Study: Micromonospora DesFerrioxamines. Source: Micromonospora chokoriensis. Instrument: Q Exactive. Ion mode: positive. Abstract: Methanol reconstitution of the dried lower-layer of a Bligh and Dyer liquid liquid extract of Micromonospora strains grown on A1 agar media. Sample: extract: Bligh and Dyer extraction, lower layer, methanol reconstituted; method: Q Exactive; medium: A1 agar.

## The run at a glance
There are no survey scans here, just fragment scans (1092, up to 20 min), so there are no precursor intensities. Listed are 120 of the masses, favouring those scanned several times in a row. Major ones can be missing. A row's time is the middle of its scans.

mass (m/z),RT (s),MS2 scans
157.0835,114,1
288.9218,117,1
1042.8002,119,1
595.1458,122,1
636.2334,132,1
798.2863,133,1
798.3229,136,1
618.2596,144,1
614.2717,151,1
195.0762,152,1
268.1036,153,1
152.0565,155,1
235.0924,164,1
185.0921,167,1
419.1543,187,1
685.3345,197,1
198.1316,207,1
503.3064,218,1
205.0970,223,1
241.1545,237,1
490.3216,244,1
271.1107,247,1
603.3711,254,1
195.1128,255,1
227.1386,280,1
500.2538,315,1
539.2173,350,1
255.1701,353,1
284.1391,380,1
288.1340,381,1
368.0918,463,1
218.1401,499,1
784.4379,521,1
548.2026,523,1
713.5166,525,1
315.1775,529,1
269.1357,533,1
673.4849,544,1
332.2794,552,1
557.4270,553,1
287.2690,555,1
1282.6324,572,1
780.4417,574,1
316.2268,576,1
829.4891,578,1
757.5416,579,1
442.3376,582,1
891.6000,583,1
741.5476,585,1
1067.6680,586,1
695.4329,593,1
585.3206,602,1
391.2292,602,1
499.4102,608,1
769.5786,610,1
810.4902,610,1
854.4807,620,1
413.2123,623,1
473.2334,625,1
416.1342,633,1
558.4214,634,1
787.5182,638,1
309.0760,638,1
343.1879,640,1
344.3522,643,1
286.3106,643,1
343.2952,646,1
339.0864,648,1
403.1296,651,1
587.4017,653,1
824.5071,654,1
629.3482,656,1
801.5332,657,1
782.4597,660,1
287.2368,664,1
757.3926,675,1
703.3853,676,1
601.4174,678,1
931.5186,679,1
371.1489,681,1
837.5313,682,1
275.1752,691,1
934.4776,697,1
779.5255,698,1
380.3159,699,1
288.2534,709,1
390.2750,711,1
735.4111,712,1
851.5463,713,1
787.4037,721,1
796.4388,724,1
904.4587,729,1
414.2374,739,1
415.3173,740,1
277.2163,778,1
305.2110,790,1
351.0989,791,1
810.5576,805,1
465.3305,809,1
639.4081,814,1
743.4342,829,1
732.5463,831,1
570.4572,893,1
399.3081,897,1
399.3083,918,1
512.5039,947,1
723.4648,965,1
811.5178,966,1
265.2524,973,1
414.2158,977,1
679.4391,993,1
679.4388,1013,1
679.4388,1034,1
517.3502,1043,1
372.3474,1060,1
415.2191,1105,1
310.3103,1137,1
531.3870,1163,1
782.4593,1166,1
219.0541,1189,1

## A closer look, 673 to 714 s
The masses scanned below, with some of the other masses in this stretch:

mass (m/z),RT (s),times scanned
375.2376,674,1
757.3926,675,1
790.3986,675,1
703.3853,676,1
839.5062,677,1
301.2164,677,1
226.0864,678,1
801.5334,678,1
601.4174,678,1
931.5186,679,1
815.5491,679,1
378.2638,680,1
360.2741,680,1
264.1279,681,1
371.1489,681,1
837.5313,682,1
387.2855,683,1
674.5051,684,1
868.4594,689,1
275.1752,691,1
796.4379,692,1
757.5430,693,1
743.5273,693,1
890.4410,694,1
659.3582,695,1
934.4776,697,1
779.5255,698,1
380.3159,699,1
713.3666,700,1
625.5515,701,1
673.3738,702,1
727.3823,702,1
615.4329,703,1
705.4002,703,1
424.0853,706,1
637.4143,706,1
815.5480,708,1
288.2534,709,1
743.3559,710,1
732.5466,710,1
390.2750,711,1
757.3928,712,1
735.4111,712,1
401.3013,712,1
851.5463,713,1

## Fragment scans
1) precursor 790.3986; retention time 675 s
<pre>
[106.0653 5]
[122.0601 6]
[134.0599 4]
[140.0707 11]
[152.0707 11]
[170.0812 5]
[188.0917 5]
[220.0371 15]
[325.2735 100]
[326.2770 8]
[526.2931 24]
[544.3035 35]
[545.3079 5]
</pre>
Low-mass fragments fit 170.0812 C8H12NO3+, 152.0707 C8H10NO2+, 140.0707 C7H10NO2+, 122.0601 C7H8NO+, 106.0653 C7H8N+.

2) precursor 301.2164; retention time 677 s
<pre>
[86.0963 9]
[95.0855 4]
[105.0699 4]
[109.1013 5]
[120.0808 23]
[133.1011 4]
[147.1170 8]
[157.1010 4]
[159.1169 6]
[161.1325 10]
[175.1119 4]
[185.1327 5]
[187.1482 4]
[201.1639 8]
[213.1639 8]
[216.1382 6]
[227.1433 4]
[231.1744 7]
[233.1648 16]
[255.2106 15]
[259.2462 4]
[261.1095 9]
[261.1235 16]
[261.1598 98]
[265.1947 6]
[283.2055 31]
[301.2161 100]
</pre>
Losses from the precursor: H2O to 283.2055, CH2O2 to 255.2106. Low-mass fragments fit 161.1325 C12H17+, 159.1169 C12H15+, 147.1170 C11H15+, 109.1013 C8H13+, 86.0963 C5H12N+.

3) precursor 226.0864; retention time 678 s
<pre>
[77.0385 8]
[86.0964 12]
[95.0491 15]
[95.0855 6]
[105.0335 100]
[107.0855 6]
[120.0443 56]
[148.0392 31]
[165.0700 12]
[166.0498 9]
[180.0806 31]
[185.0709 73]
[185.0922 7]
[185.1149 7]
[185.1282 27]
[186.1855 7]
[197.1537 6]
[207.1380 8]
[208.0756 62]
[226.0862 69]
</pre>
Composition C14H12NO2+; not identified further. (p = 1.00).
Annotated peaks:
- m/z 77.0385 C6H5+
- m/z 95.0491 C6H7O+
- m/z 105.0335 C7H5O+
- m/z 120.0443 C7H6NO+
- m/z 148.0392 C8H6NO2+ (C6H6 lost)
- m/z 165.0700 C13H9+ (CH3NO2 lost)
- m/z 180.0806 C13H10N+ (CH2O2 lost)
- m/z 208.0756 C14H10NO+ (H2O lost)
- m/z 226.0862 precursor

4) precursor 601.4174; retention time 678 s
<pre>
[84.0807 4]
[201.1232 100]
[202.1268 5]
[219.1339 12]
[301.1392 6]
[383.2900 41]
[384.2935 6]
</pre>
Ion C30H57N4O8+, likely [M+H]+ of C30H56N4O8; structure open. (p = 0.94). Class: Fatty Acyls.
Structure candidates for C30H56N4O8 [M+H]+, most likely first:
- tenacibactin H, CC(C)CCCCCCCCC(=O)N(O)CCCCCNC(=O)CCC(=O)N(O)CCCCCNC(=O)CCC(=O)O, p=0.09
- CCCCCCCCCCCC(=O)N(O)CCCCCNC(=O)CCC(=O)N(O)CCCCCNC(=O)CCC(=O)O (in silico), p=0.03
- not listed, p=0.88
Annotated peaks:
- m/z 84.0807 C5H10N+
- m/z 201.1232 C9H17N2O3+
- m/z 219.1339 C9H19N2O4+
- m/z 301.1392 C13H21N2O6+
- m/z 383.2900 C21H39N2O4+

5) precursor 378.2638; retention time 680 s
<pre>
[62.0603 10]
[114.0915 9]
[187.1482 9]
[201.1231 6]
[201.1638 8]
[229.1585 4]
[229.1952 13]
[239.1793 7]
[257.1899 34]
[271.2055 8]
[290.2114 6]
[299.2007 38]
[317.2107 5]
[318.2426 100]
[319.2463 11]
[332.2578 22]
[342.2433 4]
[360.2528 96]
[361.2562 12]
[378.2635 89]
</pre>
Composition C22H36NO4+; not identified further. (p = 0.99).
Annotated peaks:
- m/z 62.0603 C2H8NO+
- m/z 114.0915 C6H12NO+
- m/z 187.1482 C14H19+
- m/z 201.1638 C15H21+
- m/z 229.1585 C16H21O+
- m/z 229.1952 C17H25+
- m/z 257.1899 C18H25O+
- m/z 271.2055 C19H27O+
- m/z 290.2114 C18H28NO2+ (C4H8O2 lost)
- m/z 299.2007 C20H27O2+
- m/z 317.2107 C20H29O3+ (C2H7NO lost)
- m/z 318.2426 C20H32NO2+ (C2H4O2 lost)
- m/z 332.2578 C21H34NO2+ (CH2O2 lost)
- m/z 342.2433 C22H32NO2+ (2 H2O lost)
- m/z 360.2528 C22H34NO3+ (H2O lost)
- m/z 378.2635 precursor

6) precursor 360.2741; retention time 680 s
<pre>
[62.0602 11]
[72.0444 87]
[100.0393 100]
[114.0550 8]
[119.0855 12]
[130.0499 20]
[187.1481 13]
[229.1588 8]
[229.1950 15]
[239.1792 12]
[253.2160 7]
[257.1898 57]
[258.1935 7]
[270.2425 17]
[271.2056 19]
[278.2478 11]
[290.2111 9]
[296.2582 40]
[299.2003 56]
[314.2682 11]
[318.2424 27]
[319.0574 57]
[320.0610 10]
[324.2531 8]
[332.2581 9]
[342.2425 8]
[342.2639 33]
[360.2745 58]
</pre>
Ion C19H38NO5+, likely [M+H]+ of C19H37NO5; structure open. (p = 0.95).
Annotated peaks:
- m/z 62.0602 C2H8NO+
- m/z 72.0444 C3H6NO+
- m/z 100.0393 C4H6NO2+
- m/z 114.0550 C5H8NO2+
- m/z 119.0855 C9H11+
- m/z 130.0499 C5H8NO3+
- m/z 187.1481 C14H19+
- m/z 229.1588 C16H21O+
- m/z 229.1950 C17H25+
- m/z 253.2160 C16H29O2+
- m/z 257.1898 C18H25O+
- m/z 270.2425 C16H32NO2+ (C3H6O3 lost)
- m/z 271.2056 C19H27O+
- m/z 278.2478 C18H32NO+
- m/z 290.2111 C18H28NO2+
- m/z 296.2582 C18H34NO2+ (CH2O2 + H2O lost)
- m/z 314.2682 C18H36NO3+ (CH2O2 lost)
- m/z 324.2531 C19H34NO3+ (2 H2O lost)
- m/z 342.2639 C19H36NO4+ (H2O lost)
- m/z 360.2745 precursor

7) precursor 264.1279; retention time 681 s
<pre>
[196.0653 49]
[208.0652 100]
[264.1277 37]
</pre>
Ion C12H18N5S+, likely [M+H]+ of C12H17N5S; structure open. (p = 0.99). Class: Imidazopyrimidines.
Structure candidates for C12H17N5S [M+H]+, most likely first:
- CSc1nc(NCC=C(C)C)c2ncn(C)c2n1, p=0.50
- CSc1nc(NCC=C(C)C)c2c(ncn2C)n1, p=0.09
- CSc1nc(NCC=C(C)C)c2n[nH]c(C)c2n1, p=0.03
- not listed, p=0.38
Annotated peaks:
- m/z 196.0653 C7H10N5S+ (C5H8 lost)
- m/z 208.0652 C8H10N5S+ (C4H8 lost)
- m/z 264.1277 precursor

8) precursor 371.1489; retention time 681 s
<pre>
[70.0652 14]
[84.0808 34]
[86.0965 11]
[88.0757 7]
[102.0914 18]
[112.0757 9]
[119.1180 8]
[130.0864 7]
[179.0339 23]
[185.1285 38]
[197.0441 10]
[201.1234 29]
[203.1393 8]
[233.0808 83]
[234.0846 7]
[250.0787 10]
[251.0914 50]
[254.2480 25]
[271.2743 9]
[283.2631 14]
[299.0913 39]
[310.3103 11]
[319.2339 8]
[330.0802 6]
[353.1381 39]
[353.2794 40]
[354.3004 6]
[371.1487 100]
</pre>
Losses from the precursor: H2O to 353.1381. Low-mass fragments fit 130.0864 C6H12NO2+, 119.1180 C5H15N2O+, 112.0757 C6H10NO+, 102.0914 C5H12NO+, 88.0757 C4H10NO+, 86.0965 C5H12N+, 84.0808 C5H10N+, 70.0652 C4H8N+.

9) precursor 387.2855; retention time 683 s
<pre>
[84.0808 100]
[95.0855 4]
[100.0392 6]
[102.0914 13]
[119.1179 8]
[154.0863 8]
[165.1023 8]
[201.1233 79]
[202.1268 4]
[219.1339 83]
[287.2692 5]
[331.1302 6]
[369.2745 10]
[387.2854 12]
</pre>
Ion C20H39N2O5+, likely [M+H]+ of C20H38N2O5; structure open. (p = 0.86).
Annotated peaks:
- m/z 84.0808 C5H10N+
- m/z 95.0855 C7H11+
- m/z 100.0392 C4H6NO2+
- m/z 102.0914 C5H12NO+
- m/z 119.1179 C5H15N2O+
- m/z 154.0863 C8H12NO2+
- m/z 165.1023 C9H13N2O+
- m/z 201.1233 C9H17N2O3+
- m/z 219.1339 C9H19N2O4+
- m/z 287.2692 C16H35N2O2+
- m/z 369.2745 C20H37N2O4+ (H2O lost)
- m/z 387.2854 precursor

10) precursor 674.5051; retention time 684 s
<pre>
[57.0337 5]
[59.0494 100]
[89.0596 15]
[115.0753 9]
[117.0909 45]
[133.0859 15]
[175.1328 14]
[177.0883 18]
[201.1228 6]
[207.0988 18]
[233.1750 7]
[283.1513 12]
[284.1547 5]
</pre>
[M+NH4]+ of C33H68O12, probably PPG (11), CC(O)COC(C)COC(C)COC(C)COC(C)COC(C)COC(C)COC(C)COC(C)COC(C)COC(C)CO. (p = 0.84). Class: Organooxygen compounds.
Structure candidates for C33H68O12 [M+NH4]+, most likely first:
- PPG (11), CC(O)COC(C)COC(C)COC(C)COC(C)COC(C)COC(C)COC(C)COC(C)COC(C)COC(C)CO, p=0.84
- not listed, p=0.16
Annotated peaks:
- m/z 57.0337 C3H5O+
- m/z 59.0494 C3H7O+
- m/z 89.0596 C4H9O2+ from *COC(C)CO
- m/z 115.0753 C6H11O2+
- m/z 117.0909 C6H13O2+
- m/z 133.0859 C6H13O3+
- m/z 175.1328 C9H19O3+
- m/z 233.1750 C12H25O4+

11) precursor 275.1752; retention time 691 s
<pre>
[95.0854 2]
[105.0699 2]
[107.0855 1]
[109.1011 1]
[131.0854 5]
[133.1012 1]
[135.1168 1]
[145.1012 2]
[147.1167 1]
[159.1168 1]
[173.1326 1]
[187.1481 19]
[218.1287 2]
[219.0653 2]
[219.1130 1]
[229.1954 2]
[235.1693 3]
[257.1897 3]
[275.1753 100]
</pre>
Ion C16H23N2O2+, likely [M+H]+ of C16H22N2O2; structure open. (p = 0.78).
Structure candidates for C16H22N2O2 [M+H]+, most likely first:
- C=C1CCCC2(C)CCC3C(OC(=O)C34CCN=N4)C12, p=0.32
- C=C(C)C1CC2C(C(=O)C=[N+]=[N-])CC1(C)C(=O)C2(C)C, p=0.13
- CC1=CCCC2(C)CCC3C(OC(=O)C34CCN=N4)C12, p=0.11
- CC1=C2C3OC(=O)C4(CCN=N4)C3CCC2(C)CCC1, p=0.07
- not listed, p=0.37
Annotated peaks:
- m/z 95.0854 C7H11+
- m/z 105.0699 C8H9+
- m/z 107.0855 C8H11+
- m/z 109.1011 C8H13+
- m/z 131.0854 C10H11+
- m/z 133.1012 C10H13+
- m/z 135.1168 C10H15+
- m/z 145.1012 C11H13+
- m/z 147.1167 C11H15+
- m/z 159.1168 C12H15+
- m/z 173.1326 C13H17+
- m/z 187.1481 C14H19+ (C2H4N2O2 lost)
- m/z 219.1130 C12H15N2O2+ (C4H8 lost)
- m/z 235.1693 C15H23O2+ (CN2 lost)
- m/z 275.1753 precursor

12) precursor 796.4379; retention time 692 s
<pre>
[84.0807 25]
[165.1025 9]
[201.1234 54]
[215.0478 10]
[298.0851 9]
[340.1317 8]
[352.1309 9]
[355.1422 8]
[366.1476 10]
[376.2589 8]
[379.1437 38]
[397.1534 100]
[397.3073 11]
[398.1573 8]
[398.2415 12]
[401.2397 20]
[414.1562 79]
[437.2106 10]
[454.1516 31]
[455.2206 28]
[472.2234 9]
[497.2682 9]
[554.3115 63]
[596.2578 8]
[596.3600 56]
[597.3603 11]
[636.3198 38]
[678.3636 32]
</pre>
Low-mass fragments fit 165.1025 C9H13N2O+, 84.0807 C5H10N+.

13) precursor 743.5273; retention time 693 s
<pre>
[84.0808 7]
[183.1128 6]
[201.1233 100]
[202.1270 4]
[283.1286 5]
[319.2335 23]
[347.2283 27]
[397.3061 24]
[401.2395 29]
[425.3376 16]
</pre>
Ion C37H71N6O9+, likely [M+H]+ of C37H70N6O9; structure open. (p = 0.92).
Annotated peaks:
- m/z 84.0808 C5H10N+
- m/z 183.1128 C9H15N2O2+
- m/z 201.1233 C9H17N2O3+
- m/z 283.1286 C13H19N2O5+
- m/z 319.2335 C14H31N4O4+
- m/z 347.2283 C15H31N4O5+
- m/z 401.2395 C18H33N4O6+
- m/z 425.3376 C24H45N2O4+

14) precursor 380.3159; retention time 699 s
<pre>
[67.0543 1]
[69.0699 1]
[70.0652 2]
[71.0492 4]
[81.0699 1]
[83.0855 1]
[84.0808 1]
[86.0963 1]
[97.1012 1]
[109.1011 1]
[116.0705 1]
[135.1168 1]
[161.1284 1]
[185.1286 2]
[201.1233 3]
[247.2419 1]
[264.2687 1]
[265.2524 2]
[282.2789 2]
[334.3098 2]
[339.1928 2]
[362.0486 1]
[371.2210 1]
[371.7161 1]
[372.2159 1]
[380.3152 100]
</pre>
Ion C23H42NO3+, likely [M+H]+ of C23H41NO3; structure open. (p = 0.76).
Annotated peaks:
- m/z 67.0543 C5H7+
- m/z 69.0699 C5H9+
- m/z 70.0652 C4H8N+
- m/z 71.0492 C4H7O+
- m/z 81.0699 C6H9+
- m/z 83.0855 C6H11+
- m/z 84.0808 C5H10N+
- m/z 86.0963 C5H12N+
- m/z 97.1012 C7H13+
- m/z 109.1011 C8H13+
- m/z 116.0705 C5H10NO2+
- m/z 135.1168 C10H15+
- m/z 247.2419 C18H31+
- m/z 264.2687 C18H34N+
- m/z 265.2524 C18H33O+
- m/z 282.2789 C18H36NO+ (C5H6O2 lost)
- m/z 334.3098 C22H40NO+ (CH2O2 lost)
- m/z 380.3152 precursor

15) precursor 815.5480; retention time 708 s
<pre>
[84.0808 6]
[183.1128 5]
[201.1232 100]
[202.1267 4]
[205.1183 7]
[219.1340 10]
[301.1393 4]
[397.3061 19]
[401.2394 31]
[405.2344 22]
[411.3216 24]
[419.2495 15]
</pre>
Formula C40H74N6O11 ([M+H]+), rings plus double bonds: 7. No structure assigned.
Annotated peaks:
- m/z 84.0808 C5H10N+
- m/z 183.1128 C9H15N2O2+
- m/z 201.1232 C9H17N2O3+
- m/z 205.1183 C8H17N2O4+
- m/z 219.1340 C9H19N2O4+
- m/z 301.1393 C13H21N2O6+
- m/z 405.2344 C17H33N4O7+

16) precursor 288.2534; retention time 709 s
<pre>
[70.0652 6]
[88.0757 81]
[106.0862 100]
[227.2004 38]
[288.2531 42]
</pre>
[M+H]+ of Lauryl diethanolamide (C16H33NO3); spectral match. CCCCCCCCCCCC(=O)N(CCO)CCO Branching and double-bond position are not determined by this spectrum.
Annotated peaks:
- m/z 70.0652 C4H8N+
- m/z 88.0757 C4H10NO+
- m/z 106.0862 C4H12NO2+
- m/z 227.2004 C14H27O2+ (C2H7NO lost)
- m/z 288.2531 precursor

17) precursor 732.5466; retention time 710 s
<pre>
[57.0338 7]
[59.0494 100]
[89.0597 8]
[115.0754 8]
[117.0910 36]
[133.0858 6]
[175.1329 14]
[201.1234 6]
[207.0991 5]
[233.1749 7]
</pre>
[M+NH4]+ of C36H74O13: PPG (12), CC(O)COC(C)COC(C)COC(C)COC(C)COC(C)COC(C)COC(C)COC(C)COC(C)COC(C)COC(C)CO. (p = 0.93). Class: Organooxygen compounds.
Structure candidates for C36H74O13 [M+NH4]+, most likely first:
- PPG (12), CC(O)COC(C)COC(C)COC(C)COC(C)COC(C)COC(C)COC(C)COC(C)COC(C)COC(C)COC(C)CO, p=0.93
- not listed, p=0.07
Annotated peaks:
- m/z 57.0338 C3H5O+
- m/z 59.0494 C3H7O+
- m/z 89.0597 C4H9O2+ from *COC(C)CO
- m/z 115.0754 C6H11O2+
- m/z 117.0910 C6H13O2+
- m/z 133.0858 C6H13O3+
- m/z 175.1329 C9H19O3+
- m/z 233.1749 C12H25O4+

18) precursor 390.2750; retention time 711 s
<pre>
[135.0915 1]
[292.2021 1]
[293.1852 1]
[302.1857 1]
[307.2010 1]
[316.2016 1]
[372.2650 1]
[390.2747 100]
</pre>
Ion C22H36N3O3+, likely [M+H]+ of C22H35N3O3; structure open. (p = 0.94).
Structure candidates for C22H35N3O3 [M+H]+, most likely first:
- CCC(C)(C)C(=O)Nc1cc(NC(=O)C(C)(C)C)cc(NC(=O)C(C)(C)C)c1, p=0.14
- CC(C)(C)CC(=O)Nc1cc(NC(=O)C(C)(C)C)cc(NC(=O)C(C)(C)C)c1, p=0.09
- not listed, p=0.77
Annotated peaks:
- m/z 135.0915 C8H11N2+
- m/z 292.2021 C16H26N3O2+ (C6H10O lost)
- m/z 293.1852 C16H25N2O3+ (C6H11N lost)
- m/z 302.1857 C17H24N3O2+ (C5H12O lost)
- m/z 307.2010 C17H27N2O3+ (C5H9N lost)
- m/z 316.2016 C18H26N3O2+ (C4H10O lost)
- m/z 372.2650 C22H34N3O2+ (H2O lost)
- m/z 390.2747 precursor

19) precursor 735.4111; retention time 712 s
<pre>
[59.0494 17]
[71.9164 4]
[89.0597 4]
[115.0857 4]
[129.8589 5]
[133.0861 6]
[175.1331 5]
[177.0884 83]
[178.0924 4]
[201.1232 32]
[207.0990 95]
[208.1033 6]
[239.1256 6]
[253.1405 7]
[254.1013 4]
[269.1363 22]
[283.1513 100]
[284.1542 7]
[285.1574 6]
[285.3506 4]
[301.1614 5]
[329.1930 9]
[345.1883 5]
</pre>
Low-mass fragments fit 133.0861 C6H13O3+, 59.0494 C3H7O+.

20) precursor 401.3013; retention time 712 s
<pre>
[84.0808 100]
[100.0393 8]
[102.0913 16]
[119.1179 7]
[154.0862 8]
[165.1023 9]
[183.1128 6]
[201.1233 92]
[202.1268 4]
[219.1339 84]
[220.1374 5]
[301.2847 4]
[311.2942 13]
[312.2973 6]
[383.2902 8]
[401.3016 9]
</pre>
Level 4: C21H40N2O5 | [M+H]+.
Annotated peaks:
- m/z 84.0808 C5H10N+
- m/z 100.0393 C4H6NO2+
- m/z 102.0913 C5H12NO+
- m/z 119.1179 C5H15N2O+
- m/z 154.0862 C8H12NO2+
- m/z 165.1023 C9H13N2O+
- m/z 183.1128 C9H15N2O2+
- m/z 201.1233 C9H17N2O3+
- m/z 219.1339 C9H19N2O4+
- m/z 301.2847 C17H37N2O2+
- m/z 311.2942 C20H39O2+ (CH2N2O3 lost)
- m/z 383.2902 C21H39N2O4+ (H2O lost)
- m/z 401.3016 precursor

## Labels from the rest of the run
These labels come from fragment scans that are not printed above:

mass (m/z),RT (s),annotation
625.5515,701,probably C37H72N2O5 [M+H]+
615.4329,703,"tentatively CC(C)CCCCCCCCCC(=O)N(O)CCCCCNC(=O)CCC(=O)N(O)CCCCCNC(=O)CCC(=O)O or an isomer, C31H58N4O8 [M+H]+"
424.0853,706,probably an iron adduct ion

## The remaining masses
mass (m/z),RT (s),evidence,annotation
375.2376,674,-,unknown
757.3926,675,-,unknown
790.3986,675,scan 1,unknown
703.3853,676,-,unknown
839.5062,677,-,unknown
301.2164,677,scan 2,unknown
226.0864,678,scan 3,C14H12NO2+
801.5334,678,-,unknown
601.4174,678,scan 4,probably C30H56N4O8 [M+H]+
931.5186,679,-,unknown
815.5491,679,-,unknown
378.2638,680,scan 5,C22H36NO4+
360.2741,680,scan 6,probably C19H37NO5 [M+H]+
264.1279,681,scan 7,probably C12H17N5S [M+H]+
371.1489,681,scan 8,unknown
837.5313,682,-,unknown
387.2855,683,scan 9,probably C20H38N2O5 [M+H]+
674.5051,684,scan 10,"likely PPG (11), C33H68O12 [M+NH4]+, usually a lab contaminant"
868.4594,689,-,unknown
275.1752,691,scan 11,probably C16H22N2O2 [M+H]+
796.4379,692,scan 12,unknown
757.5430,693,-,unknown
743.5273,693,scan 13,probably C37H70N6O9 [M+H]+
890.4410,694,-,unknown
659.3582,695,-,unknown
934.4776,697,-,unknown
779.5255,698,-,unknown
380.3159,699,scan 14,probably C23H41NO3 [M+H]+
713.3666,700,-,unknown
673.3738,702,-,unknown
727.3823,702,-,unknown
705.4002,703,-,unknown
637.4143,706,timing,probably [M+Na]+ of the molecule that gives 615.4329 (C31H58N4O8)
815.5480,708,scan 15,probably C40H74N6O11 [M+H]+
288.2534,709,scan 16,"putatively Lauryl diethanolamide or an isomer, C16H33NO3 [M+H]+, usually a lab contaminant"
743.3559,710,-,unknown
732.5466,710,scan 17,"PPG (12), C36H74O13 [M+NH4]+, usually a lab contaminant"
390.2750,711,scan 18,probably C22H35N3O3 [M+H]+
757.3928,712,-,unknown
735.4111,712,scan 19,unknown
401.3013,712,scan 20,probably C21H40N2O5 [M+H]+
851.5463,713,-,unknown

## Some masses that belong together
- At 703 s, 2 masses probably come from one molecule, tentatively CC(C)CCCCCCCCCC(=O)N(O)CCCCCNC(=O)CCC(=O)N(O)CCCCCNC(=O)CCC(=O)O or an isomer (C31H58N4O8): 615.4329 [M+H]+ and 637.4143 [M+Na]+.